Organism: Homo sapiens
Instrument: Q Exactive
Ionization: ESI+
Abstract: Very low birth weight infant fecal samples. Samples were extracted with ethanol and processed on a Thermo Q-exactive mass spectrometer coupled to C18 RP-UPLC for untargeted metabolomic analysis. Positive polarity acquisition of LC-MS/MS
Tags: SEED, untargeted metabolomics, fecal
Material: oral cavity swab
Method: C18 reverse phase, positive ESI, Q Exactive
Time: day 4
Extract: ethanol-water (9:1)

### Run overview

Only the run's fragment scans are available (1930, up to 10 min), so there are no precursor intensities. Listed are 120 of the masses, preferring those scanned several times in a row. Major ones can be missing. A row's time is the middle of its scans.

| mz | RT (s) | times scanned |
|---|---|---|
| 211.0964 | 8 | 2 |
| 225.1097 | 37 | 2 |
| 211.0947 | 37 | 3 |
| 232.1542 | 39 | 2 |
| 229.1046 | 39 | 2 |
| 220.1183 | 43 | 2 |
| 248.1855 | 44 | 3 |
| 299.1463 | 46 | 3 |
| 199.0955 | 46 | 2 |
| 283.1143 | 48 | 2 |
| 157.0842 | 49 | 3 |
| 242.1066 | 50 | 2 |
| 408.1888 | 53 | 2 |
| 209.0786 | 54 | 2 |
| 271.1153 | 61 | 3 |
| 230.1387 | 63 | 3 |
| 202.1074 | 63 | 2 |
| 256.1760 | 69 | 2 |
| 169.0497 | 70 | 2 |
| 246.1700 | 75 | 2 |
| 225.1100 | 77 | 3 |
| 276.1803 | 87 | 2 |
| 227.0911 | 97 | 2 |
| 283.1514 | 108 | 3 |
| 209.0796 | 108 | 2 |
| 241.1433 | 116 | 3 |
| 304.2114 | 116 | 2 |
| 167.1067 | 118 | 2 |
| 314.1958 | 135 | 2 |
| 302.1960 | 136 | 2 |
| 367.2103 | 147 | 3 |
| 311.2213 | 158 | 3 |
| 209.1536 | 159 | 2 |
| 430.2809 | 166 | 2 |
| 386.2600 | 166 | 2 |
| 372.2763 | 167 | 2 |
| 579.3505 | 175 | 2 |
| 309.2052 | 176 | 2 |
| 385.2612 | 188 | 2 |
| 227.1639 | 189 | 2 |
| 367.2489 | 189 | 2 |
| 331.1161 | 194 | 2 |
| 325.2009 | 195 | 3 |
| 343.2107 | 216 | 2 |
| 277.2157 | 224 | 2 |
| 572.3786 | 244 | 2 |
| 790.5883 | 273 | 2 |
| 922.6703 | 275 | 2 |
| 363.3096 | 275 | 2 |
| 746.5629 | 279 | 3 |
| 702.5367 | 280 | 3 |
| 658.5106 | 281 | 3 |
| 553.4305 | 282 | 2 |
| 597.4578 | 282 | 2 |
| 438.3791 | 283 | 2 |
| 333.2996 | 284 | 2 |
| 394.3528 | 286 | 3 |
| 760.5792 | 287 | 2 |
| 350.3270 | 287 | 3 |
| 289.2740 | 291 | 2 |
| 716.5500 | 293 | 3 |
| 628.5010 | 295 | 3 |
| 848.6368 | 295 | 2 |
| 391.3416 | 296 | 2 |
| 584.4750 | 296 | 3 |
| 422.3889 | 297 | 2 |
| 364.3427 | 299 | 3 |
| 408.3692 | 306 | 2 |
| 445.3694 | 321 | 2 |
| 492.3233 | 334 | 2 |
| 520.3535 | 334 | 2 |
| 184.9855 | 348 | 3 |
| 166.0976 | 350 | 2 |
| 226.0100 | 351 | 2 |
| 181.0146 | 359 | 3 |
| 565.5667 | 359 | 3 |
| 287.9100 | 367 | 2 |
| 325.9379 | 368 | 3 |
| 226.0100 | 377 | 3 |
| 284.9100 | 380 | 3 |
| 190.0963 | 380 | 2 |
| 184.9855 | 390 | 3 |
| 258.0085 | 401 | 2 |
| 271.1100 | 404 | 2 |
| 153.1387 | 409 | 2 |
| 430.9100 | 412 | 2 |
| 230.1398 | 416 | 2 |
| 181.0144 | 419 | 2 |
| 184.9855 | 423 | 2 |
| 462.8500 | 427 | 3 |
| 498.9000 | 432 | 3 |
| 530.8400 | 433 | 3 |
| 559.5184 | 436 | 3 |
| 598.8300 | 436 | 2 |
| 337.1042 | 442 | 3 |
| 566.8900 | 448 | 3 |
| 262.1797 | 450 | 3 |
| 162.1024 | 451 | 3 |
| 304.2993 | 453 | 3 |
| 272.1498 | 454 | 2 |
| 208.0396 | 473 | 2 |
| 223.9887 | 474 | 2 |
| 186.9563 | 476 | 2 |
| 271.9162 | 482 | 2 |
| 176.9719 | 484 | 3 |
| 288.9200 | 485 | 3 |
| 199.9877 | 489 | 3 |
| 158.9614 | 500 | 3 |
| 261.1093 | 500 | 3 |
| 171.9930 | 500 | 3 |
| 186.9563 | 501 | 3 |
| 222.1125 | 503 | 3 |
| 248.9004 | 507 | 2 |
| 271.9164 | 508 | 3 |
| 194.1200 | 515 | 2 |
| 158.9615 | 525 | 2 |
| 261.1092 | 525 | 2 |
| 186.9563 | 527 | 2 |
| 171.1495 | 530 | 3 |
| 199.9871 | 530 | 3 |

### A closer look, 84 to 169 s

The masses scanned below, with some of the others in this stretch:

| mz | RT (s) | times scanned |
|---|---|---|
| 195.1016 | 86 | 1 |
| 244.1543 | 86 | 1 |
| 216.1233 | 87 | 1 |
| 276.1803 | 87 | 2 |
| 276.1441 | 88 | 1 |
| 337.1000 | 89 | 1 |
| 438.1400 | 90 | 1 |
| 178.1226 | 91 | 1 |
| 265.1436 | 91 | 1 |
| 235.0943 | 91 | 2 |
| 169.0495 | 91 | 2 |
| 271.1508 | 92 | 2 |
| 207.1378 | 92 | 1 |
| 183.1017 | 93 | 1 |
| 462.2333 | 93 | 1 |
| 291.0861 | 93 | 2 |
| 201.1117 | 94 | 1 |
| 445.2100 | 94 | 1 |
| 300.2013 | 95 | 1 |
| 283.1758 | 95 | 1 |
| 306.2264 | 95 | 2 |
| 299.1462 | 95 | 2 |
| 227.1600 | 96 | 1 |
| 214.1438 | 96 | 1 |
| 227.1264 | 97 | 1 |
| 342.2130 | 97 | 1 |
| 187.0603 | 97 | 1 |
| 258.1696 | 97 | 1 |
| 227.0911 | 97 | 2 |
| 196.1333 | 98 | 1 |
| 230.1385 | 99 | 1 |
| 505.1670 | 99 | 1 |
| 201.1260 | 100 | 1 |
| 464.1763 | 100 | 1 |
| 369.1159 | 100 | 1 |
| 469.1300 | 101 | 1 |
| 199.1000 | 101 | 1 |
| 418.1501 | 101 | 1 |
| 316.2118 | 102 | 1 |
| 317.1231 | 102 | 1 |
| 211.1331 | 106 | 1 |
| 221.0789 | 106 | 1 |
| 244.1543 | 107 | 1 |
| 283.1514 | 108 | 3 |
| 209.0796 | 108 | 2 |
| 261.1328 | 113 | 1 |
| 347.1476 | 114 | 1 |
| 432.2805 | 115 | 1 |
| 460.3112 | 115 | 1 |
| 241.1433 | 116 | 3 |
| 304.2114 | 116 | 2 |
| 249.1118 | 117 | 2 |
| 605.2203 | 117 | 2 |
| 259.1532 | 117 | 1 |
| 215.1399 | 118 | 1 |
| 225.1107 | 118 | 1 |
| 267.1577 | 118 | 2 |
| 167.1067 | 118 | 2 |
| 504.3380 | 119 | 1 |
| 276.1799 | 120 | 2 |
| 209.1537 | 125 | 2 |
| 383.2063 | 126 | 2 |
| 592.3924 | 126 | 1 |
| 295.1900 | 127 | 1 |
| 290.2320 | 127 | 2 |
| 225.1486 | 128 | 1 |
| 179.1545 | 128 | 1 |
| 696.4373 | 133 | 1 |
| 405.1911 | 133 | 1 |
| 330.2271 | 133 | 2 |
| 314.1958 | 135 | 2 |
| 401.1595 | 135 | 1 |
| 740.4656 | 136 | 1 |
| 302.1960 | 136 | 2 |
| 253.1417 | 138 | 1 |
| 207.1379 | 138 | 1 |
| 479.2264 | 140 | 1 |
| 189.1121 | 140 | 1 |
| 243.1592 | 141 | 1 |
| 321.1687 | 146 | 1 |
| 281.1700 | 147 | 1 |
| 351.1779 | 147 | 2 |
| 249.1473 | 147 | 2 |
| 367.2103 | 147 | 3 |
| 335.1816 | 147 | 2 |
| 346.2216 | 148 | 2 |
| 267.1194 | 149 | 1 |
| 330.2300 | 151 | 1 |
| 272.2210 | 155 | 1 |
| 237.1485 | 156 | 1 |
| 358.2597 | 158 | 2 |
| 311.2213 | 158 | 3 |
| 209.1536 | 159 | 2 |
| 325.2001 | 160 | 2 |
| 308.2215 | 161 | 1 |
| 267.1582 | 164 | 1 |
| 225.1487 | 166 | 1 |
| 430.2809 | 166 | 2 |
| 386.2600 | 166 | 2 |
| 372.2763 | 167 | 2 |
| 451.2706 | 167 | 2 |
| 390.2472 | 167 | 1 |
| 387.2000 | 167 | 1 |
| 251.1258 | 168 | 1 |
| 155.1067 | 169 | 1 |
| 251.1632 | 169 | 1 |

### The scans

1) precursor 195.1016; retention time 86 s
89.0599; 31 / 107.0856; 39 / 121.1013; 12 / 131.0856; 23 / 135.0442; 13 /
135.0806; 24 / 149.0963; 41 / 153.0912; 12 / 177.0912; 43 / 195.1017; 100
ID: Composition C11H15O3+; not identified further. Estimated probability 1.00.
Annotated peaks:
- 107.0856 C8H11+
- 121.1013 C9H13+
- 131.0856 C10H11+
- 135.0442 C8H7O2+
- 135.0806 C9H11O+
- 149.0963 C10H13O+
- 153.0912 C9H13O2+
- 177.0912 C11H13O2+
- 195.1017 C11H15O3+ precursor

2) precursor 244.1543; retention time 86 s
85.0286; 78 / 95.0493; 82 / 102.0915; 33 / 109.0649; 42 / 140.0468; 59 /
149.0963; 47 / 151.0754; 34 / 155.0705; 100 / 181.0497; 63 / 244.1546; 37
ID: Composition C12H22NO4+; not identified further. Estimated probability 0.98.
Annotated peaks:
- 85.0286 C4H5O2+
- 95.0493 C6H7O+
- 109.0649 C7H9O+
- 140.0468 C7H8O3+•
- 149.0963 C10H13O+
- 151.0754 C9H11O2+
- 155.0705 C8H11O3+
- 244.1546 C12H22NO4+ precursor

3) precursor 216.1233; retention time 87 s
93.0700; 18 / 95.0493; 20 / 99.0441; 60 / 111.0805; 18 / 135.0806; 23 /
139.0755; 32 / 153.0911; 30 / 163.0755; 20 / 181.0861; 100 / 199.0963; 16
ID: Composition C10H18NO4+; not identified further. Estimated probability 1.00.
Annotated peaks:
- 93.0700 C7H9+
- 95.0493 C6H7O+
- 99.0441 C5H7O2+
- 111.0805 C7H11O+
- 135.0806 C9H11O+
- 139.0755 C8H11O2+
- 153.0911 C9H13O2+
- 163.0755 C10H11O2+
- 181.0861 C10H13O3+
- 199.0963 C10H15O4+

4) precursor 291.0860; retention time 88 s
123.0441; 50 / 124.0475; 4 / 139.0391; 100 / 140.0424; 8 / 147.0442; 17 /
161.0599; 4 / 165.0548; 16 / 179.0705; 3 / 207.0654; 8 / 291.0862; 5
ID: C15H14O6, seen as [M+H]+. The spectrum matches epicatechin, Oc1cc(O)c2c(c1)OC(c1ccc(O)c(O)c1)C(O)C2 (MSI level 2). Ambiguous: 3`,4,4`,5,7-Pentahydroxyflavan (Oc1cc(O)c2c(c1)OC(c1ccc(O)c(O)c1)CC2O) fits too. Belongs to Phenylpropanoids and polyketides > Flavonoids.
Annotated peaks:
- 123.0441 C7H7O2+
- 139.0391 C7H7O3+
- 147.0442 C9H7O2+
- 161.0599 C10H9O2+
- 165.0548 C9H9O3+
- 179.0705 C10H11O3+
- 207.0654 C11H11O4+
- 291.0862 C15H15O6+ precursor

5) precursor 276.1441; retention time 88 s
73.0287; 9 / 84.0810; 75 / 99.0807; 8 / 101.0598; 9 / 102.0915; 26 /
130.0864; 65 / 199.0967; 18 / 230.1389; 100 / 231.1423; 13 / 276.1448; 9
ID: Ion C12H22NO6+, likely [M+H]+ of C12H21NO6; structure open. Estimated probability 0.86. Class: Carboxylic acids and derivatives.
Annotated peaks:
- 73.0287 C3H5O2+
- 84.0810 C5H10N+
- 99.0807 C6H11O+
- 101.0598 C5H9O2+
- 102.0915 C5H12NO+
- 130.0864 C6H12NO2+
- 199.0967 C10H15O4+
- 230.1389 C11H20NO4+
- 276.1448 C12H22NO6+ precursor

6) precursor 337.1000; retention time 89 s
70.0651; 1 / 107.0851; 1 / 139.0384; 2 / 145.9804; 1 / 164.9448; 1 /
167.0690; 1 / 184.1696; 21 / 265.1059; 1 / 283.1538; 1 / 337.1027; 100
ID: By mass alone: 107.0851 C8H11+, 70.0651 C4H8N+.

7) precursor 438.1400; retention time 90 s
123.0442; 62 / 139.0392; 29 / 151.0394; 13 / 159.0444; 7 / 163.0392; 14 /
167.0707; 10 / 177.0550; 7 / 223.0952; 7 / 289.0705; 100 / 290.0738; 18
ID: Ion C20H24NO10+, likely [M+NH4]+ of C20H20O10; structure open. Estimated probability 0.99. Class: Flavonoids.
Annotated peaks:
- 123.0442 C7H7O2+
- 139.0392 C7H7O3+
- 151.0394 C8H7O3+
- 159.0444 C10H7O2+
- 163.0392 C9H7O3+
- 167.0707 C9H11O3+
- 177.0550 C10H9O3+
- 289.0705 C15H13O6+

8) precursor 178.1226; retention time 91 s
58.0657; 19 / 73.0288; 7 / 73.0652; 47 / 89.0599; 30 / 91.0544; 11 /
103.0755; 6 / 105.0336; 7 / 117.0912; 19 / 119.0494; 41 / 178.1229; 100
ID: Ion C11H16NO+, likely [M+H]+ of C11H15NO; structure open. Estimated probability 0.95.
Annotated peaks:
- 58.0657 C3H8N+
- 73.0652 C4H9O+
- 91.0544 C7H7+
- 105.0336 C7H5O+
- 119.0494 C8H7O+
- 178.1229 C11H16NO+ precursor

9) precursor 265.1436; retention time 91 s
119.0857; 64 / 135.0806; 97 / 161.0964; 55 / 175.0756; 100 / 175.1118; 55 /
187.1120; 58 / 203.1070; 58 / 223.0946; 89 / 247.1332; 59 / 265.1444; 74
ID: Composition C15H21O4+; not identified further. Estimated probability 1.00.
Annotated peaks:
- 119.0857 C9H11+
- 135.0806 C9H11O+
- 161.0964 C11H13O+
- 175.0756 C11H11O2+
- 175.1118 C12H15O+
- 187.1120 C13H15O+
- 203.1070 C13H15O2+
- 247.1332 C15H19O3+
- 265.1444 C15H21O4+ precursor

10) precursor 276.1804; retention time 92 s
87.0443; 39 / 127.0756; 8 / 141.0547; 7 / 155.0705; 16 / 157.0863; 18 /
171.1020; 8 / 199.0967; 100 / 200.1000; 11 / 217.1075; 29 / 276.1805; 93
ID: Composition C13H26NO5+; not identified further. Estimated probability 0.99.
Annotated peaks:
- 87.0443 C4H7O2+
- 127.0756 C7H11O2+
- 141.0547 C7H9O3+
- 157.0863 C8H13O3+
- 171.1020 C9H15O3+
- 199.0967 C10H15O4+
- 217.1075 C10H17O5+
- 276.1805 C13H26NO5+ precursor

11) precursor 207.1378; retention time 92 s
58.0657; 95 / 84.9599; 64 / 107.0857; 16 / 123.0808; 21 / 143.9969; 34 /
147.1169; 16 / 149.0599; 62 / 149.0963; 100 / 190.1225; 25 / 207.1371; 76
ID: Ion C13H19O2+, likely [M+H]+ of C13H18O2; structure open. Estimated probability 0.97.
Annotated peaks:
- 107.0857 C8H11+
- 123.0808 C8H11O+
- 147.1169 C11H15+
- 149.0599 C9H9O2+
- 149.0963 C10H13O+
- 207.1371 C13H19O2+ precursor

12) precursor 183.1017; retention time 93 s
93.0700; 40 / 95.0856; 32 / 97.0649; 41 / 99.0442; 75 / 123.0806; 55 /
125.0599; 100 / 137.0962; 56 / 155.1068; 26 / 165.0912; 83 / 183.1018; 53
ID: Composition C10H15O3+; not identified further. Estimated probability 1.00.
Annotated peaks:
- 93.0700 C7H9+
- 95.0856 C7H11+
- 97.0649 C6H9O+
- 99.0442 C5H7O2+
- 123.0806 C8H11O+
- 125.0599 C7H9O2+
- 137.0962 C9H13O+
- 155.1068 C9H15O2+
- 165.0912 C10H13O2+
- 183.1018 C10H15O3+ precursor

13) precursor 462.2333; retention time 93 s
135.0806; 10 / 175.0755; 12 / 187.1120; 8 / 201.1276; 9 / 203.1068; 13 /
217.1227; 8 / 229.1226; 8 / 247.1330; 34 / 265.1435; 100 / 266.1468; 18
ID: Ion C21H36NO10+, likely [M+NH4]+ of C21H32O10; structure open. Estimated probability 0.99. Class: Prenol lipids.
Annotated peaks:
- 135.0806 C9H11O+
- 175.0755 C11H11O2+
- 187.1120 C13H15O+
- 201.1276 C14H17O+
- 203.1068 C13H15O2+
- 217.1227 C14H17O2+
- 229.1226 C15H17O2+
- 247.1330 C15H19O3+
- 265.1435 C15H21O4+
Structure candidates for C21H32O10 [M+NH4]+, most likely first:
- dihydrophaseic acid 4-O-glucoside, CC(C=CC1(O)C2(C)COC1(C)CC(OC1OC(CO)C(O)C(O)C1O)C2)=CC(=O)O (0.28)
- CC1C2(OC3OC(CO)C(O)C(O)C3O)CC34CC(=O)OC3(CC(O)C4C)C1(C)CO2 (0.05)
- other (0.67)

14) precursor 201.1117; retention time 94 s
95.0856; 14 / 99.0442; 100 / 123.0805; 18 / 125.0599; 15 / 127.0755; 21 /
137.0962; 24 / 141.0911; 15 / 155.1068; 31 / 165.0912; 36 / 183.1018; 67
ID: Composition C10H17O4+; not identified further. Estimated probability 1.00.
Annotated peaks:
- 95.0856 C7H11+
- 99.0442 C5H7O2+
- 123.0805 C8H11O+
- 125.0599 C7H9O2+
- 127.0755 C7H11O2+
- 137.0962 C9H13O+
- 141.0911 C8H13O2+
- 155.1068 C9H15O2+
- 165.0912 C10H13O2+
- 183.1018 C10H15O3+

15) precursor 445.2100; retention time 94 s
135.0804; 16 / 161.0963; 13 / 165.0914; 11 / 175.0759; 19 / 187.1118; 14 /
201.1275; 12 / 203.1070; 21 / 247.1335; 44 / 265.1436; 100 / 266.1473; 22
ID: Appears at about the same time as scan 13, and the two masses fit one molecule, C21H32O10, as [M+NH4]+ there and [M+H]+ here. [M+H]+ of C21H32O10; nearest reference CC(C=CC1(O)C2(C)COC1(C)CC(OC1OC(CO)C(O)C(O)C1O)C2)=CC(=O)O, or a close isomer. Class: Lipids and lipid-like molecules > Prenol lipids.
Annotated peaks:
- 135.0804 C9H11O+
- 161.0963 C11H13O+
- 175.0759 C11H11O2+
- 187.1118 C13H15O+
- 201.1275 C14H17O+
- 247.1335 C15H19O3+
- 265.1436 C15H21O4+

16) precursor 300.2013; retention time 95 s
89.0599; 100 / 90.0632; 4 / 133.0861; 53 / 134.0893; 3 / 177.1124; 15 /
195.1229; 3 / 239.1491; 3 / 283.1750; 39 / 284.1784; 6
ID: Hexaethylene glycol, OCCOCCOCCOCCOCCOCCO; C12H26O7, [M+NH4]+. No standard was run. Estimated probability 0.94. Class: Organooxygen compounds.
Annotated peaks:
- 89.0599 C4H9O2+ (piece *CCOCCO)
- 133.0861 C6H13O3+ (piece *CCOCCOCCO)
- 283.1750 C12H27O7+
Structure candidates for C12H26O7 [M+NH4]+, most likely first:
- Hexaethylene glycol, OCCOCCOCCOCCOCCOCCO (0.94)
- other (0.06)

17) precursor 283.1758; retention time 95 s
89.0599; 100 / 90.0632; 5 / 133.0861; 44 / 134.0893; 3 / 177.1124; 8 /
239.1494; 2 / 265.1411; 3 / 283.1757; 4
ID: Comes out with scan 16, and together they fit one molecule, C12H26O7, as [M+NH4]+ there and [M+H]+ here. Neutral formula C12H26O7 ([M+H]+); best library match Hexaethylene glycol, SMILES OCCOCCOCCOCCOCCOCCO. Class: Organic oxygen compounds / Organooxygen compounds.
Annotated peaks:
- 89.0599 C4H9O2+ (piece *CCOCCO)
- 133.0861 C6H13O3+ (piece *CCOCCOCCO)
- 177.1124 C8H17O4+ (piece *CCOCCOCCOCCO)
- 239.1494 C10H23O6+
- 283.1757 C12H27O7+ precursor

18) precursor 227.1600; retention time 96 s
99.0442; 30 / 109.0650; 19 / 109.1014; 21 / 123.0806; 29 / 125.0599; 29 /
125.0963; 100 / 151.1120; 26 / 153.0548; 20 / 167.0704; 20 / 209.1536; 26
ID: Not annotated.

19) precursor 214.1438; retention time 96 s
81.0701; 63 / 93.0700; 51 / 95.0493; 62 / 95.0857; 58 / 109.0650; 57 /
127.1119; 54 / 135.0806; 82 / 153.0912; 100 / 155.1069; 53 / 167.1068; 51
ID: Composition C11H20NO3+; not identified further. Estimated probability 1.00.
Annotated peaks:
- 81.0701 C6H9+
- 93.0700 C7H9+
- 95.0493 C6H7O+
- 95.0857 C7H11+
- 109.0650 C7H9O+
- 127.1119 C8H15O+
- 135.0806 C9H11O+
- 153.0912 C9H13O2+
- 155.1069 C9H15O2+
- 167.1068 C10H15O2+

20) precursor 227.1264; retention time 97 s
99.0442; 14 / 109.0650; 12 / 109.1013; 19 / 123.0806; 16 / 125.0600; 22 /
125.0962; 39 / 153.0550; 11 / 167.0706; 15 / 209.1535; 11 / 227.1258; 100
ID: Ranked ion formulas (unconfirmed): C12H19O4+, score 0.83. If C12H19O4+: peaks explained: 167.0706 C9H11O3+, 153.0550 C8H9O3+, 125.0962 C8H13O+, 125.0600 C7H9O2+, 123.0806 C8H11O+, 109.1013 C8H13+, 109.0650 C7H9O+, 99.0442 C5H7O2+.

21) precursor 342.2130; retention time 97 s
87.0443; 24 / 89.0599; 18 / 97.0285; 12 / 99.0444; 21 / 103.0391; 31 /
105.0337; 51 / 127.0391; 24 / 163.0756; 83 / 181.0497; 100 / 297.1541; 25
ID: Ion C14H32NO8+, likely [M+NH4]+ of C14H28O8; structure open. This scan alone may not settle the call. Estimated probability 0.81.
Annotated peaks:
- 87.0443 C4H7O2+
- 89.0599 C4H9O2+
- 97.0285 C5H5O2+
- 99.0444 C5H7O2+
- 103.0391 C4H7O3+
- 105.0337 C7H5O+
- 127.0391 C6H7O3+
- 163.0756 C10H11O2+
- 181.0497 C9H9O4+
- 297.1541 C12H25O8+
Structure candidates for C14H28O8 [M+NH4]+, most likely first:
- CCOC(=O)COCCOCCOCCOCCOCCO (0.10)
- other (0.90)

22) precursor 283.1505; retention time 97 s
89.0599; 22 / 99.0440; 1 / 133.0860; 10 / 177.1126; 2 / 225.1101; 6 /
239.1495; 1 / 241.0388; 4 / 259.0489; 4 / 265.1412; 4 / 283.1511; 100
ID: Ion formula probably C13H24NaO5+. Estimated probability 0.51.
Annotated peaks:
- 89.0599 C4H9O2+
- 99.0440 C5H7O2+
- 133.0860 C6H13O3+
- 177.1126 C8H17O4+
- 225.1101 C10H18NaO4+
- 265.1412 C13H22NaO4+
- 283.1511 C13H24NaO5+ precursor

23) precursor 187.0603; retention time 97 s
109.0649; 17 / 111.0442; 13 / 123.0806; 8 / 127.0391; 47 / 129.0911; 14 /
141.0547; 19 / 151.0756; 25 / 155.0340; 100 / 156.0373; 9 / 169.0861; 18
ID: Ion C8H11O5+, likely [M+H]+ of C8H10O5; structure open. Estimated probability 0.94.
Annotated peaks:
- 109.0649 C7H9O+
- 111.0442 C6H7O2+
- 127.0391 C6H7O3+
- 141.0547 C7H9O3+
- 155.0340 C7H7O4+
Structure candidates for C8H10O5 [M+H]+, most likely first:
- 5,6-dimethoxybenzene-1,2,4-triol, COc1c(O)cc(O)c(O)c1OC (0.08)
- 3,6-dimethoxybenzene-1,2,4-triol, COc1cc(O)c(OC)c(O)c1O (in silico) (0.07)
- 2,4-dimethoxybenzene-1,3,5-triol, COc1c(O)cc(O)c(OC)c1O (0.04)
- 4R-Talactone B, COC(=O)CC1=C(O)C(=O)OC1C (0.04)
- other (0.77)

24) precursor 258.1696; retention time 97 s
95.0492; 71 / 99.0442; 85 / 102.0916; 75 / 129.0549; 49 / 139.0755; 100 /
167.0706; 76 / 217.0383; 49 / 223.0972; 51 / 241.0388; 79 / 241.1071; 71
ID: Ion formula probably C13H24NO4+. Estimated probability 0.79.
Annotated peaks:
- 95.0492 C6H7O+
- 99.0442 C5H7O2+
- 129.0549 C6H9O3+
- 139.0755 C8H11O2+

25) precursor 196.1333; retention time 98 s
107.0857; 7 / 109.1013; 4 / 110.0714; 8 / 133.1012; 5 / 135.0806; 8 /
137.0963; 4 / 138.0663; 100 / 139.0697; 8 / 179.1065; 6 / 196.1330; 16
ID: Composition C11H18NO2+; not identified further.

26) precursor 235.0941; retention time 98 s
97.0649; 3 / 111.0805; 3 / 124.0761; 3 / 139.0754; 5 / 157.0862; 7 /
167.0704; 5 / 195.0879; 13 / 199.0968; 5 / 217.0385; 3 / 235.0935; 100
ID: By mass alone: 157.0862 C8H13O3+, 124.0761 C7H10NO+.

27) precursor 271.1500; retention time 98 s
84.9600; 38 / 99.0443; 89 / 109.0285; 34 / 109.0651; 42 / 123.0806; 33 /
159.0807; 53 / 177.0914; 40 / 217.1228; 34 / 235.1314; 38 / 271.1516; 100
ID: Not annotated.

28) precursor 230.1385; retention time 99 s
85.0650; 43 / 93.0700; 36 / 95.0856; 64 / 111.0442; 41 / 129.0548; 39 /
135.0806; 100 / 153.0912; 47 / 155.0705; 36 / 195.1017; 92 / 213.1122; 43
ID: Composition C11H20NO4+; not identified further. Estimated probability 1.00.
Annotated peaks:
- 85.0650 C5H9O+
- 93.0700 C7H9+
- 95.0856 C7H11+
- 111.0442 C6H7O2+
- 129.0548 C6H9O3+
- 135.0806 C9H11O+
- 153.0912 C9H13O2+
- 155.0705 C8H11O3+
- 195.1017 C11H15O3+
- 213.1122 C11H17O4+

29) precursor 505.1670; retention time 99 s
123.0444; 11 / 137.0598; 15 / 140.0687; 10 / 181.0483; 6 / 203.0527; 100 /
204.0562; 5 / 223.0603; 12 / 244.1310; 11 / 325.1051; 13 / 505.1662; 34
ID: [M+Na]+ of C23H30O11; a weak lead is Hovetrichoside A, COc1cc(C(CO)C(OC2OC(CO)C(O)C(O)C2O)c2ccc(O)c(OC)c2)ccc1O or something close to it. Estimated probability 0.59. Class: Stilbenes.
Annotated peaks:
- 123.0444 C7H7O2+
- 137.0598 C8H9O2+
- 181.0483 C7H10NaO4+
- 203.0527 C6H12NaO6+
- 223.0603 C11H11O5+
- 325.1051 C17H18NaO5+
- 505.1662 C23H30NaO11+ precursor

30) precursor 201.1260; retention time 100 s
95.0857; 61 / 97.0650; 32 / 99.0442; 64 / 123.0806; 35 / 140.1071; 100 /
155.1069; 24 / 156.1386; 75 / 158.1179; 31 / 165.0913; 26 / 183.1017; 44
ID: By mass alone: 95.0857 C7H11+.

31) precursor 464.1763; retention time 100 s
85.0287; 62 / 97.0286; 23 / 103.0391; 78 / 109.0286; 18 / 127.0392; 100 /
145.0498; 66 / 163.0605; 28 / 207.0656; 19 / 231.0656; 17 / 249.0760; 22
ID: [M+NH4]+ of C19H26O12; a weak lead is COc1cc(OC2OC(COC(=O)CC(C)(O)CC(=O)O)C(O)C(O)C2O)ccc1O or something close to it. Estimated probability 0.51.
Annotated peaks:
- 85.0287 C4H5O2+
- 97.0286 C5H5O2+
- 103.0391 C4H7O3+
- 109.0286 C6H5O2+
- 127.0392 C6H7O3+
- 145.0498 C6H9O4+
- 163.0605 C6H11O5+
- 207.0656 C11H11O4+
- 231.0656 C13H11O4+
- 249.0760 C13H13O5+
Structure candidates for C19H26O12 [M+NH4]+, most likely first:
- COc1cc(OC2OC(COC(=O)CC(C)(O)CC(=O)O)C(O)C(O)C2O)ccc1O (0.28)
- other (0.72)

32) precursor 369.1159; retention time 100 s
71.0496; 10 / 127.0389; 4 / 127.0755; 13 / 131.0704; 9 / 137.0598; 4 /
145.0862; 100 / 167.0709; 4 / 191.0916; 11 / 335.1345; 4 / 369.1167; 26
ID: Ion C15H22NaO9+, likely [M+Na]+ of C15H22O9; structure open. This scan alone may not settle the call. Estimated probability 0.72.
Annotated peaks:
- 71.0496 C4H7O+
- 127.0755 C7H11O2+
- 131.0704 C6H11O3+
- 137.0598 C8H9O2+
- 145.0862 C7H13O3+
- 167.0709 C9H11O3+
- 191.0916 C8H15O5+
- 369.1167 C15H22NaO9+ precursor

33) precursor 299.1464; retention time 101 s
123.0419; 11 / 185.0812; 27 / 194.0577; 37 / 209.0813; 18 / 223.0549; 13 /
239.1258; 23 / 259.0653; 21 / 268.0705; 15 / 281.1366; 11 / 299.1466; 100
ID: Precursor loses H2O to 281.1366, C2H4O2 to 239.1258.

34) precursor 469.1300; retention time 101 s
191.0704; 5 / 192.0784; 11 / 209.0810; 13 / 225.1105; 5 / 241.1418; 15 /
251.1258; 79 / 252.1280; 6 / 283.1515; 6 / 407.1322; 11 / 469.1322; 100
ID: Elutes with scan 31, and the two masses fit one molecule, C19H26O12, as [M+NH4]+ there and [M+Na]+ here. The ion is then C19H26NaO12+.
Annotated peaks:
- 191.0704 C11H11O3+
- 192.0784 C11H12O3+•
- 209.0810 C11H13O4+
- 225.1105 C10H18NaO4+
- 241.1418 C11H22NaO4+
- 251.1258 C12H20NaO4+
- 407.1322 C18H24NaO9+
- 469.1322 C19H26NaO12+ precursor
Structure candidates for C19H26O12 [M+Na]+, most likely first:
- COc1cc(OC2OC(COC(=O)CC(C)(O)CC(=O)O)C(O)C(O)C2O)ccc1O (0.20)
- other (0.80)

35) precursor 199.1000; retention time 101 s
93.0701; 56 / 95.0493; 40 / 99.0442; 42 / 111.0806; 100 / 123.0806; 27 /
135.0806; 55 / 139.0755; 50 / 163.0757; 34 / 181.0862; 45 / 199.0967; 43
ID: By mass alone: 93.0701 C7H9+.

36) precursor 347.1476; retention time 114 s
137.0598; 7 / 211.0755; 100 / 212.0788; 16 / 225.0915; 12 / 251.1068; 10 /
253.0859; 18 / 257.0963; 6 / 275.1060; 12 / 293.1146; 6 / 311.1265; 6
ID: [M+H]+ of C19H22O6; a weak lead is Oc1ccc2cc1-c1cc(ccc1O)CC(O)C(O)CC(O)C(O)C2 or something close to it. Estimated probability 0.50.
Annotated peaks:
- 137.0598 C8H9O2+
- 211.0755 C14H11O2+
- 225.0915 C15H13O2+
- 251.1068 C17H15O2+
- 253.0859 C16H13O3+
- 257.0963 C19H13O+
- 275.1060 C19H15O2+
- 311.1265 C19H19O4+
Structure candidates for C19H22O6 [M+H]+, most likely first:
- Oc1ccc2cc1-c1cc(ccc1O)CC(O)C(O)CC(O)C(O)C2 (0.35)
- Oc1ccc2cc1-c1cc(ccc1O)CC(O)C(O)C(O)CC(O)C2 (0.11)
- other (0.54)

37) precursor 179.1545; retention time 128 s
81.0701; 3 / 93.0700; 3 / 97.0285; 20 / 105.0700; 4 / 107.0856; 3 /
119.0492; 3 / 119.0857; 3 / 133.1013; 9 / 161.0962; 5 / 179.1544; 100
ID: Ion C11H19N2+, likely [M+H]+ of C11H18N2; structure open.

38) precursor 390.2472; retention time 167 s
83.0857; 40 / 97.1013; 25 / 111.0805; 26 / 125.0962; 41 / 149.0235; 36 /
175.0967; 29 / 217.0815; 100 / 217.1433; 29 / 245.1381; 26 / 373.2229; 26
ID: By mass alone: 97.1013 C7H13+, 83.0857 C6H11+.

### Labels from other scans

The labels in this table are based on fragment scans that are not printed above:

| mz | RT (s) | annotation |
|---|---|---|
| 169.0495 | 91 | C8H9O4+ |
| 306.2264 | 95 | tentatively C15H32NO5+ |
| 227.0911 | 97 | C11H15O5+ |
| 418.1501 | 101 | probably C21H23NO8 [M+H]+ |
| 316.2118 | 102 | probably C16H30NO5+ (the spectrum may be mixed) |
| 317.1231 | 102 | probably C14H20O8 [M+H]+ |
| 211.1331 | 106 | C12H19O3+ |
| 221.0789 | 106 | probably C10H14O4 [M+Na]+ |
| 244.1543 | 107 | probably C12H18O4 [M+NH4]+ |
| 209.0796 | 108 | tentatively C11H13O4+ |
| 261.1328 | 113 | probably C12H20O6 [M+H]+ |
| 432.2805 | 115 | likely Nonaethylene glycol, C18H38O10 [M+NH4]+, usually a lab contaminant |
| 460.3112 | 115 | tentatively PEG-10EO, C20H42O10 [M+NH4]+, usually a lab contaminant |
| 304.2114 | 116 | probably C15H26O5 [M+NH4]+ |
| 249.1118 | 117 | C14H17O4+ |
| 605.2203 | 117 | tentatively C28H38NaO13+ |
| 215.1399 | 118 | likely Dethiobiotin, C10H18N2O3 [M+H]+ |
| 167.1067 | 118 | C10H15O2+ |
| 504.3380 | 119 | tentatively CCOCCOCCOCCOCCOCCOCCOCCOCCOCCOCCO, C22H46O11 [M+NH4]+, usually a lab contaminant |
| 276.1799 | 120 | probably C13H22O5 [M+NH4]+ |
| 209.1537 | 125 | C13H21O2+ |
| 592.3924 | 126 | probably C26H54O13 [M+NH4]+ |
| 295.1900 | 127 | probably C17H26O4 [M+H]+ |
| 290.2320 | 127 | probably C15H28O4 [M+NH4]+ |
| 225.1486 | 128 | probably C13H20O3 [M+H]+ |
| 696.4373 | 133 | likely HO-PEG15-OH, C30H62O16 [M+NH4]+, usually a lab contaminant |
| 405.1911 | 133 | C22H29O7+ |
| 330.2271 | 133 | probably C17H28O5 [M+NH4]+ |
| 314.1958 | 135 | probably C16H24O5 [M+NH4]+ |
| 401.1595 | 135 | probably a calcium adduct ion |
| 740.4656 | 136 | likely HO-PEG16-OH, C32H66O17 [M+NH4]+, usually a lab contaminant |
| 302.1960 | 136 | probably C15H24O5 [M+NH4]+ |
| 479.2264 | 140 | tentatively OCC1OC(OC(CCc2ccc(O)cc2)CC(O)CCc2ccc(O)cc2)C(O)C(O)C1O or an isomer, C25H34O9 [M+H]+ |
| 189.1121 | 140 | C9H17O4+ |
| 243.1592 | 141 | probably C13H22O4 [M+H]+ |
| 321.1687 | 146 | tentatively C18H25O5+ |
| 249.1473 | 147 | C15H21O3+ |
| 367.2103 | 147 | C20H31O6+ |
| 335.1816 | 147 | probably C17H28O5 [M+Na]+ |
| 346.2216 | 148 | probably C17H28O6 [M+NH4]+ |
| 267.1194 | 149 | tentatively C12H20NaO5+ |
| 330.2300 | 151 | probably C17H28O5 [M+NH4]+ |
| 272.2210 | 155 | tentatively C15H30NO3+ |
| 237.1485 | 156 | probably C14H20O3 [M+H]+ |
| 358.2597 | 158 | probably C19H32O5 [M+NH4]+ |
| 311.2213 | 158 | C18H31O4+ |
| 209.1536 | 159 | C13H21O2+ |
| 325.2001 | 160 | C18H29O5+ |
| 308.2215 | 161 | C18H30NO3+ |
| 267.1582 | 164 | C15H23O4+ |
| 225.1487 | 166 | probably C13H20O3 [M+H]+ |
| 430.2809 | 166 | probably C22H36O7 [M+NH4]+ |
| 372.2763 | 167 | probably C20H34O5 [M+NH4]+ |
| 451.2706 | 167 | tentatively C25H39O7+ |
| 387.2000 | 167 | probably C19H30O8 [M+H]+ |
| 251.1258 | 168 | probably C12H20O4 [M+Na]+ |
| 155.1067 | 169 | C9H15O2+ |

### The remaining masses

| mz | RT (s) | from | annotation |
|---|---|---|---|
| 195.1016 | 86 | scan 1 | C11H15O3+ |
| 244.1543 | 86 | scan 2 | C12H22NO4+ |
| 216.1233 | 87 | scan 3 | C10H18NO4+ |
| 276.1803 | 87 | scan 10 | C13H26NO5+ |
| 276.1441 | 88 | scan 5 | probably C12H21NO6 [M+H]+ |
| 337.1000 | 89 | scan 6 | no label |
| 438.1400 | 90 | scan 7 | probably C20H20O10 [M+NH4]+ |
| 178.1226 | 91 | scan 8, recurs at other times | probably C11H15NO [M+H]+ (perhaps background, or a peak's tail) |
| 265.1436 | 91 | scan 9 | C15H21O4+ |
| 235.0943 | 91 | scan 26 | no label |
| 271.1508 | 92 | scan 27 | no label |
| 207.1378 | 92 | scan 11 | probably C13H18O2 [M+H]+ |
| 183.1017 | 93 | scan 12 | C10H15O3+ |
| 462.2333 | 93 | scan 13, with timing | probably [M+NH4]+ of the molecule that gives 445.2100 (C21H32O10) |
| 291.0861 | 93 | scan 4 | putatively epicatechin or an isomer, C15H14O6 [M+H]+ |
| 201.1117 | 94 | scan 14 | C10H17O4+ |
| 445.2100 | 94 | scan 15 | tentatively CC(C=CC1(O)C2(C)COC1(C)CC(OC1OC(CO)C(O)C(O)C1O)C2)=CC(=O)O or an isomer, C21H32O10 [M+H]+ |
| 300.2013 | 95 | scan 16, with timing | probably [M+NH4]+ of the molecule that gives 283.1758 (putatively Hexaethylene glycol), usually a lab contaminant |
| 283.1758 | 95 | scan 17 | putatively Hexaethylene glycol, C12H26O7 [M+H]+, usually a lab contaminant |
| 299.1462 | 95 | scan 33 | no label |
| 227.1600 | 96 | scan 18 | no label |
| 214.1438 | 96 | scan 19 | C11H20NO3+ |
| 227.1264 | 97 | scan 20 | no label |
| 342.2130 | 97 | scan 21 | probably C14H28O8 [M+NH4]+ |
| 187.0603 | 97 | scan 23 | probably C8H10O5 [M+H]+ |
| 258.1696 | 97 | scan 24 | tentatively C13H24NO4+ |
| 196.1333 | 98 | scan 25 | probably C11H18NO2+ |
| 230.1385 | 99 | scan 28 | C11H20NO4+ |
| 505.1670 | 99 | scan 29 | tentatively Hovetrichoside A or an isomer, C23H30O11 [M+Na]+ |
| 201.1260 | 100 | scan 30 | no label |
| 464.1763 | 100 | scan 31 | tentatively COc1cc(OC2OC(COC(=O)CC(C)(O)CC(=O)O)C(O)C(O)C2O)ccc1O or an isomer, C19H26O12 [M+NH4]+ |
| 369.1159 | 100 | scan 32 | probably C15H22O9 [M+Na]+ |
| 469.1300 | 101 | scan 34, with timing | probably [M+Na]+ of the molecule that gives 464.1763 (C19H26O12) |
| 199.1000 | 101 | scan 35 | no label |
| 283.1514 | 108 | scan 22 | tentatively C13H24NaO5+ |
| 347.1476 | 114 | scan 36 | tentatively Oc1ccc2cc1-c1cc(ccc1O)CC(O)C(O)CC(O)C(O)C2 or an isomer, C19H22O6 [M+H]+ |
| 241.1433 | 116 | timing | probably [M+H-H2O]+ of the molecule that gives 276.1799 (C13H22O5) |
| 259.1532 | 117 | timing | probably [M+H]+ of the molecule that gives 276.1799 (C13H22O5) |
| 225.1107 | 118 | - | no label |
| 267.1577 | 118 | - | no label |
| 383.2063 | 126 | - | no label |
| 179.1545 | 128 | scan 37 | probably C11H18N2 [M+H]+ |
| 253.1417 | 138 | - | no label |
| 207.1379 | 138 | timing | probably [M+H-2H2O]+ of the molecule that gives 243.1592 (C13H22O4) |
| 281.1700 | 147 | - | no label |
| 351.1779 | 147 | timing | probably [M+Na]+ of the molecule that gives 346.2216 (C17H28O6) |
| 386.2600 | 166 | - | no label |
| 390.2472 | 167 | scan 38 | no label |
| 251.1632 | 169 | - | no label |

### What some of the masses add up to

- At 94 s, 2 masses probably come from one molecule, tentatively CC(C=CC1(O)C2(C)COC1(C)CC(OC1OC(CO)C(O)C(O)C1O)C2)=CC(=O)O or an isomer (C21H32O10): 445.2100 [M+H]+ and 462.2333 [M+NH4]+.
- At 95 s, 2 masses probably come from one molecule, putatively Hexaethylene glycol (C12H26O7), usually a lab contaminant: 283.1758 [M+H]+ and 300.2013 [M+NH4]+.
- At 100 s, 2 masses probably come from one molecule, tentatively COc1cc(OC2OC(COC(=O)CC(C)(O)CC(=O)O)C(O)C(O)C2O)ccc1O or an isomer (C19H26O12): 464.1763 [M+NH4]+ and 469.1300 [M+Na]+.
- At 120 s, 3 masses probably come from one molecule, C13H22O5: 276.1799 [M+NH4]+, 259.1532 [M+H]+ and 241.1433 [M+H-H2O]+.
- At 141 s, 2 masses probably come from one molecule, C13H22O4: 243.1592 [M+H]+ and 207.1379 [M+H-2H2O]+.
- At 148 s, 2 masses probably come from one molecule, C17H28O6: 346.2216 [M+NH4]+ and 351.1779 [M+Na]+.